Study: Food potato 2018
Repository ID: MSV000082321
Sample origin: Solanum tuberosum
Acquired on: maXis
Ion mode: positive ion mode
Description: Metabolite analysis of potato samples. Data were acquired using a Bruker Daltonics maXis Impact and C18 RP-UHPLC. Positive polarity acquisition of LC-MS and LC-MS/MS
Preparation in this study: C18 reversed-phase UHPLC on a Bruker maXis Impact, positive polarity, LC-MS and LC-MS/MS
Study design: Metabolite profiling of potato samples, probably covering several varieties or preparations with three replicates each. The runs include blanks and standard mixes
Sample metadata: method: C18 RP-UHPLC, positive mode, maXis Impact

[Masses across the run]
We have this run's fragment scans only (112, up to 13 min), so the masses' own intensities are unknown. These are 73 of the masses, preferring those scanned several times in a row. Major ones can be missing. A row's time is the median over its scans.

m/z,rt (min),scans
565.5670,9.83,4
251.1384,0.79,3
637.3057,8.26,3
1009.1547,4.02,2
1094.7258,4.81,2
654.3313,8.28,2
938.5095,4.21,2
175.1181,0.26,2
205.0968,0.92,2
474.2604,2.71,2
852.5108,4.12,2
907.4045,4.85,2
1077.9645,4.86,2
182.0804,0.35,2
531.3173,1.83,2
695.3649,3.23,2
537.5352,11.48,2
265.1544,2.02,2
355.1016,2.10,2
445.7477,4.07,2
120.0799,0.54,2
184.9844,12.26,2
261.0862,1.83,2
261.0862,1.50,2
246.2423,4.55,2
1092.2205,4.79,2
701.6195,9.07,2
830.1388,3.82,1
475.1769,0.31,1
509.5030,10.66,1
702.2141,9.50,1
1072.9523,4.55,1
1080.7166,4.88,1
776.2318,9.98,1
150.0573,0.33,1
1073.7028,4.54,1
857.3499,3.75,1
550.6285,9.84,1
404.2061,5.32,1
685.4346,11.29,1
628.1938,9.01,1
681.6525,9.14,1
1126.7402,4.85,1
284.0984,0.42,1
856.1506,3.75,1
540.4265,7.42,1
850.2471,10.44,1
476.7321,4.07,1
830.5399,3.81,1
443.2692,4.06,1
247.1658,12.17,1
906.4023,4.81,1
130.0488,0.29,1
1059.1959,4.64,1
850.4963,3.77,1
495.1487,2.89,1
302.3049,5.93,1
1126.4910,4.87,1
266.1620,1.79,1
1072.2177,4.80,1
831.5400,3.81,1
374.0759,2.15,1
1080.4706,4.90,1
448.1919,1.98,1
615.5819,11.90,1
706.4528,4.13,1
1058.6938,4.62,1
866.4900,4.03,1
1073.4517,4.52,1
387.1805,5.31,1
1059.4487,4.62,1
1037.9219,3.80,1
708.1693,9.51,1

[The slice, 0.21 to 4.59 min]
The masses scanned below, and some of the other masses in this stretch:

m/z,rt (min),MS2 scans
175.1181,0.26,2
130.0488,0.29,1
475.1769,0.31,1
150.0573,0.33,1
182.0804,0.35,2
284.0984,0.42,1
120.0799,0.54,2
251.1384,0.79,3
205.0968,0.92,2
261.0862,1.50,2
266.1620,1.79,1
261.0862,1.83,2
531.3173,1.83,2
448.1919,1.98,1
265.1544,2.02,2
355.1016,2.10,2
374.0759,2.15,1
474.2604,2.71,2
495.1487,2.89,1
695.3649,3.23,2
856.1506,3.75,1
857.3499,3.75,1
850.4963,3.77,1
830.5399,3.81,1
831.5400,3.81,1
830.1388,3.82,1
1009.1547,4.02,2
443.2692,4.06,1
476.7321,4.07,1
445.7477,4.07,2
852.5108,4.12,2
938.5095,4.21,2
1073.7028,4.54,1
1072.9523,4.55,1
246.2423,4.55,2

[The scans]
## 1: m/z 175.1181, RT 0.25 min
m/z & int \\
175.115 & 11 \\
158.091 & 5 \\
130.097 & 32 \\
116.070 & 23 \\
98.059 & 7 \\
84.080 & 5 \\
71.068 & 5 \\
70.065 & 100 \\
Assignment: The ion is C6H15N4O2+. (p = 1.00). Class: Carboxylic acids and derivatives.
Fragment ions: 158.091 C6H12N3O2+ | 130.097 C5H12N3O+ | 116.070 C5H10NO2+ | 84.080 C5H10N+ | 70.065 C4H8N+

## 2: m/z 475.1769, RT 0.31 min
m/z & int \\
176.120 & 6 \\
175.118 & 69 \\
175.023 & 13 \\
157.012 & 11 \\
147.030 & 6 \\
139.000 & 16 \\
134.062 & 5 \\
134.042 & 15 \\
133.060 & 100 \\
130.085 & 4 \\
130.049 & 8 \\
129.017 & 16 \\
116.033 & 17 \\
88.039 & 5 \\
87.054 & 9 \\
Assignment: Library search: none. Formula: undetermined. Low-mass fragments fit 116.033 C4H6NO3+, 87.054 C3H7N2O+.

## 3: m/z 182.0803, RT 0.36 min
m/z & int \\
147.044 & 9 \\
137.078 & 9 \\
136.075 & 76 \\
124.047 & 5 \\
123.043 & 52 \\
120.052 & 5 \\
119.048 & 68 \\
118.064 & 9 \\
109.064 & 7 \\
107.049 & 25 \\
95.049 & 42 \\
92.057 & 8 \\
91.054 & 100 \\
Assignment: Neutral formula C9H11NO3 ([M+H]+); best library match Tyrosine, SMILES NC(Cc1ccc(O)cc1)C(=O)O. No standard was run, so an isomer is possible. (Organic acids and derivatives > Carboxylic acids and derivatives).
Fragment ions: 147.044 C9H7O2+ | 136.075 C8H10NO+ tyrosine immonium | 123.043 C7H7O2+ | 119.048 C8H7O+ | 118.064 C8H8N+ | 109.064 C7H9O+ (*Cc1ccc(O)cc1) | 107.049 C7H7O+ hydroxybenzyl | 95.049 C6H7O+ (*c1ccc(O)cc1) | 91.054 C7H7+ benzyl/tropylium

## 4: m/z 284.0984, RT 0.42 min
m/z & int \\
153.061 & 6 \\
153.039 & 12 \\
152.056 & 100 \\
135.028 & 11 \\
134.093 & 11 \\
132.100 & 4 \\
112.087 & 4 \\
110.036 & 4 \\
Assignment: Tentatively Guanosine, Nc1nc2c(ncn2C2OC(CO)C(O)C2O)c(=O)[nH]1 or a related isomer (C10H13N5O5, [M+H]+). (p = 0.61). Class: Purine nucleosides.
Possible structures for C10H13N5O5 [M+H]+ (probability): Guanosine, Nc1nc2c(ncn2C2OC(CO)C(O)C2O)c(=O)[nH]1, p=13% | Crotonoside, Nc1nc(O)nc2c1ncn2C1OC(CO)C(O)C1O, p=5% | other, p=82%
Fragment ions: 153.039 C5H5N4O2+ | 152.056 C5H6N5O+ | 135.028 C4H7O5+ | 112.087 C5H10N3+

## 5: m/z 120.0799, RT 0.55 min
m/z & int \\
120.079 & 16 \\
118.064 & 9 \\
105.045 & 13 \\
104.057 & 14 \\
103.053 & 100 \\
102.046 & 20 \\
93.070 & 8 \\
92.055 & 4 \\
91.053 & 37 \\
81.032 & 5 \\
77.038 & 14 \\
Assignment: The ion is C8H10N+. (p = 1.00).
Fragment ions: 120.079 C8H10N+ precursor | 103.053 C8H7+ | 93.070 C7H9+ | 91.053 C7H7+ | 77.038 C6H5+

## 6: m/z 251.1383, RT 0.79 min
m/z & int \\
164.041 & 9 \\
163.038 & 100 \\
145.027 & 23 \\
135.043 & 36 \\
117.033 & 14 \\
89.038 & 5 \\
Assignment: Likely Caffeoyl putrescin, NCCCCNC(=O)C=Cc1ccc(O)c(O)c1 (C13H18N2O3, [M+H]+). (p = 0.88). Class: Cinnamic acids and derivatives.
Possible structures for C13H18N2O3 [M+H]+ (probability): Caffeoyl putrescin, NCCCCNC(=O)C=Cc1ccc(O)c(O)c1, p=88% | other, p=12%
Fragment ions: 163.038 C9H7O3+ caffeoyl acylium | 135.043 C8H7O2+ (*C=Cc1ccc(O)c(O)c1) | 117.033 C8H5O+ | 89.038 C7H5+

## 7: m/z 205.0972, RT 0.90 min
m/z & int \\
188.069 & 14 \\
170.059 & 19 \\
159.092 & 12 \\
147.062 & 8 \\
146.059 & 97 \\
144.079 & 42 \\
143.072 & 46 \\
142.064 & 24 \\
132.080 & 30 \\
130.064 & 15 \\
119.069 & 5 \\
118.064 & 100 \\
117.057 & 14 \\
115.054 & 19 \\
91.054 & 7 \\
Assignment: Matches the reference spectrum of Tryptophan. Formula C11H12N2O2, ion [M+H]+, structure c1ccc2[nH]cc(CC(N)C(=O)O)c2c1. Class: Organoheterocyclic compounds / Indoles and derivatives.
Fragment ions: 188.069 C11H10NO2+ | 170.059 C11H8NO+ | 159.092 C10H11N2+ tryptophan immonium | 146.059 C9H8NO+ | 144.079 C10H10N+ | 142.064 C10H8N+ | 132.080 C9H10N+ (*Cc1c[nH]c2ccccc12) | 130.064 C9H8N+ indolylmethyl (quinolinium) | 118.064 C8H8N+ (*c1c[nH]c2ccccc12) | 115.054 C9H7+ | 91.054 C7H7+

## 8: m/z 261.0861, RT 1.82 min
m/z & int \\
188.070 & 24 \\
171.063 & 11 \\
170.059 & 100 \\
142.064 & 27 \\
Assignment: Tentatively O=C(O)C1Cc2c([nH]c3ccccc23)C(C(=O)O)N1 (C13H12N2O4, [M+H]+). (p = 0.59).
Possible structures for C13H12N2O4 [M+H]+ (probability): O=C(O)C1Cc2c([nH]c3ccccc23)C(C(=O)O)N1, p=59% | other, p=41%
Fragment ions: 188.070 C11H10NO2+ | 170.059 C11H8NO+ | 142.064 C10H8N+

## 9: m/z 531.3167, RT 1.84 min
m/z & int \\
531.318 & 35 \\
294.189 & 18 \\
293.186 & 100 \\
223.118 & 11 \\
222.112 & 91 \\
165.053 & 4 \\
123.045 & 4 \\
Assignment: Likely Kukoamine A, O=C(CCc1ccc(O)c(O)c1)NCCCNCCCCNCCCNC(=O)CCc1ccc(O)c(O)c1 (C28H42N4O6, [M+H]+). (p = 0.82). Class: Phenols.
Possible structures for C28H42N4O6 [M+H]+ (probability): Kukoamine A, O=C(CCc1ccc(O)c(O)c1)NCCCNCCCCNCCCNC(=O)CCc1ccc(O)c(O)c1, p=82% | Kukoamine B, NCCCN(CCCCNCCCNC(=O)CCc1ccc(O)c(O)c1)C(=O)CCc1ccc(O)c(O)c1, p=14% | other, p=4%
Fragment ions: 531.318 C28H43N4O6+ precursor | 222.112 C12H16NO3+ (*CCCNC(=O)CCc1ccc(O)c(O)c1) | 165.053 C9H9O3+ (*C(=O)CCc1ccc(O)c(O)c1) | 123.045 C7H7O2+ (*Cc1ccc(O)c(O)c1)

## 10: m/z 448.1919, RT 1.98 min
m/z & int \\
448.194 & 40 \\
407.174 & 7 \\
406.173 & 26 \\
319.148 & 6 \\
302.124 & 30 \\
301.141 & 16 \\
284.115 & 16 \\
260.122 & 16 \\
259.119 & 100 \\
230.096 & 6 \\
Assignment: Tentatively NC1=NC2NCC(CNc3ccc(C(=O)NC(CCC(=O)O)C(=O)O)cc3)NC2C(=O)N1 (C19H25N7O6, [M+H]+). (p = 0.58). Class: Carboxylic acids and derivatives.
Possible structures for C19H25N7O6 [M+H]+ (probability): NC1=NC2NCC(CNc3ccc(C(=O)NC(CCC(=O)O)C(=O)O)cc3)NC2C(=O)N1, p=58% | other, p=42%
Fragment ions: 448.194 C19H26N7O6+ precursor | 406.173 C18H24N5O6+ | 302.124 C14H16N5O3+ | 284.115 C14H14N5O2+

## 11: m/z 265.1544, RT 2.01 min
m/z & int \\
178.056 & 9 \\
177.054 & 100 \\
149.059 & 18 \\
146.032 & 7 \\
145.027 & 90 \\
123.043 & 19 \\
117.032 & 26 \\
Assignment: [M+H]+ of Feruloylputrescine (C14H20N2O3); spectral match. c1cc(C=CC(=O)NCCCCN)cc(OC)c1O. Class: Phenylpropanoids and polyketides > Cinnamic acids and derivatives.
Fragment ions: 177.054 C10H9O3+ feruloyl acylium | 149.059 C9H9O2+ (*C=Cc1ccc(O)c(OC)c1) | 145.027 C9H5O2+ | 117.032 C8H5O+

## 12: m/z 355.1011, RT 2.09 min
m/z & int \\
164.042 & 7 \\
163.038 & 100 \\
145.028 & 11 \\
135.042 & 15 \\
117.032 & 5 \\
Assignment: [M+H]+, C16H18O9, O=C(C=Cc1ccc(O)c(O)c1)OC1CC(O)(C(=O)O)CC(O)C1O, Chlorogenic Acid [level 2] The isomer Cryptochlorogenic acid (O=C(C=Cc1ccc(O)c(O)c1)OC1C(O)CC(O)(C(=O)O)CC1O) fits about as well. (Organic oxygen compounds / Organooxygen compounds).
Fragment ions: 163.038 C9H7O3+ | 145.028 C9H5O2+ | 135.042 C8H7O2+

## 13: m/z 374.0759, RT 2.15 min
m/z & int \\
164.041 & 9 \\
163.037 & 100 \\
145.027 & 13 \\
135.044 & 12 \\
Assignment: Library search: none. Formula: undetermined.

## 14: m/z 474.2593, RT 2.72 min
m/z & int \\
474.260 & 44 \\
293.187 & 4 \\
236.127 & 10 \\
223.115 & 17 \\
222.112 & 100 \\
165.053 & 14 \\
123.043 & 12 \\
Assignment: Likely Di-dihydrocaffeoyl spermidine, O=C(CCc1ccc(O)c(O)c1)NCCCCNCCCNC(=O)CCc1ccc(O)c(O)c1 (C25H35N3O6, [M+H]+). (p = 0.80). Class: Phenols.
Possible structures for C25H35N3O6 [M+H]+ (probability): Di-dihydrocaffeoyl spermidine, O=C(CCc1ccc(O)c(O)c1)NCCCCNCCCNC(=O)CCc1ccc(O)c(O)c1, p=80% | NCCCCN(CCCNC(=O)CCc1ccc(O)c(O)c1)C(=O)CCc1ccc(O)c(O)c1, p=6% | NCCCNCCCCN(C(=O)CCc1ccc(O)c(O)c1)C(=O)CCc1ccc(O)c(O)c1, p=3% | NCCCN(CCCCNC(=O)CCc1ccc(O)c(O)c1)C(=O)CCc1ccc(O)c(O)c1, p=3% | other, p=8%
Fragment ions: 474.260 C25H36N3O6+ precursor | 236.127 C13H18NO3+ (*CCCCNC(=O)CCc1ccc(O)c(O)c1) | 222.112 C12H16NO3+ (*CCCNC(=O)CCc1ccc(O)c(O)c1) | 165.053 C9H9O3+ (*C(=O)CCc1ccc(O)c(O)c1) | 123.043 C7H7O2+ (*Cc1ccc(O)c(O)c1)

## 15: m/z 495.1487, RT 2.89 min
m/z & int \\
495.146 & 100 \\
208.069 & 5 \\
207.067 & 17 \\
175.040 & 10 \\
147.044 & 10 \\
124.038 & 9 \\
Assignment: Ion C21H28NaO12+, likely [M+Na]+ of C21H28O12; structure open. Another ion of the same compound would help confirm this. (p = 0.83).
Fragment ions: 495.146 C21H28NaO12+ precursor | 175.040 C10H7O3+ | 147.044 C9H7O2+

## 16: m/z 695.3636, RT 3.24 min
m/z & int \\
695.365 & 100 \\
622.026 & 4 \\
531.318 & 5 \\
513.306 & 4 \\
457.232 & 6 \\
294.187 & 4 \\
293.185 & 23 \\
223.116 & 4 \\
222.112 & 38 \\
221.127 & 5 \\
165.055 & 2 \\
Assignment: Ion C37H51N4O9+, likely [M+H]+ of C37H50N4O9; structure open. (p = 0.98). Class: Phenols.
Possible structures for C37H50N4O9 [M+H]+ (probability): NCCCN(CCCCN(CCCNC(=O)CCc1ccc(O)c(O)c1)C(=O)CCc1ccc(O)c(O)c1)C(=O)CCc1ccc(O)c(O)c1, p=19% | O=C(CCc1ccc(O)c(O)c1)NCCCNCCCCN(CCCNC(=O)CCc1ccc(O)c(O)c1)C(=O)CCc1ccc(O)c(O)c1 (in silico), p=19% | other, p=62%
Fragment ions: 695.365 C37H51N4O9+ precursor | 293.185 C16H25N2O3+ | 222.112 C12H16NO3+ | 221.127 C12H17N2O2+ | 165.055 C9H9O3+

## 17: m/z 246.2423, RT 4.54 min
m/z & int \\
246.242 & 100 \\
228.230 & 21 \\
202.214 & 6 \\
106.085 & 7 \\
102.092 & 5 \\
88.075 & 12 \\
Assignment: The ion is C14H32NO2+. (p = 1.00). Class: Fatty Acyls.
Fragment ions: 246.242 C14H32NO2+ precursor | 228.230 C14H30NO+ | 202.214 C12H28NO+

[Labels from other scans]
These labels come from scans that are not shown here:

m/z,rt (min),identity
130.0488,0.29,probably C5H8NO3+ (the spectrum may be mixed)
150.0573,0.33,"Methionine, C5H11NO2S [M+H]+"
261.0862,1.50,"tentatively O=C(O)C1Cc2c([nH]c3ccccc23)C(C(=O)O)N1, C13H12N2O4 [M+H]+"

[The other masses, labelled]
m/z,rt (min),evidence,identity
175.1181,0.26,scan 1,C6H15N4O2+
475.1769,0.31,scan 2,unknown
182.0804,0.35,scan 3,"putatively Tyrosine, C9H11NO3 [M+H]+"
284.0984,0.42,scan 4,"tentatively Guanosine or an isomer, C10H13N5O5 [M+H]+"
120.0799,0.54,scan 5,C8H10N+
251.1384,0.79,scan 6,"likely Caffeoyl putrescin, C13H18N2O3 [M+H]+"
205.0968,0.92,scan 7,"putatively Tryptophan, C11H12N2O2 [M+H]+"
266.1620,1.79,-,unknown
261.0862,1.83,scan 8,"tentatively O=C(O)C1Cc2c([nH]c3ccccc23)C(C(=O)O)N1, C13H12N2O4 [M+H]+"
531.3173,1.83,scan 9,"likely Kukoamine A, C28H42N4O6 [M+H]+"
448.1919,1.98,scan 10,"tentatively NC1=NC2NCC(CNc3ccc(C(=O)NC(CCC(=O)O)C(=O)O)cc3)NC2C(=O)N1, C19H25N7O6 [M+H]+"
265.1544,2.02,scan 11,"putatively Feruloylputrescine, C14H20N2O3 [M+H]+"
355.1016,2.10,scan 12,"putatively Chlorogenic Acid or an isomer, C16H18O9 [M+H]+"
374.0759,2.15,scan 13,unknown
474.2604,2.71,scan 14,"likely Di-dihydrocaffeoyl spermidine, C25H35N3O6 [M+H]+"
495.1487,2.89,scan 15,probably C21H28O12 [M+Na]+
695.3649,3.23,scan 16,probably C37H50N4O9 [M+H]+
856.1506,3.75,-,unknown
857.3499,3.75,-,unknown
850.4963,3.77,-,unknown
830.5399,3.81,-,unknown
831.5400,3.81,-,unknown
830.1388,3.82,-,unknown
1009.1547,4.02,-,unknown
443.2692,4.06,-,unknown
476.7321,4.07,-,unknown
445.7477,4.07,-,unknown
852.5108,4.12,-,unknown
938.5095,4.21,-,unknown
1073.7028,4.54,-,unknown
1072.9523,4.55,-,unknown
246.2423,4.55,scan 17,C14H32NO2+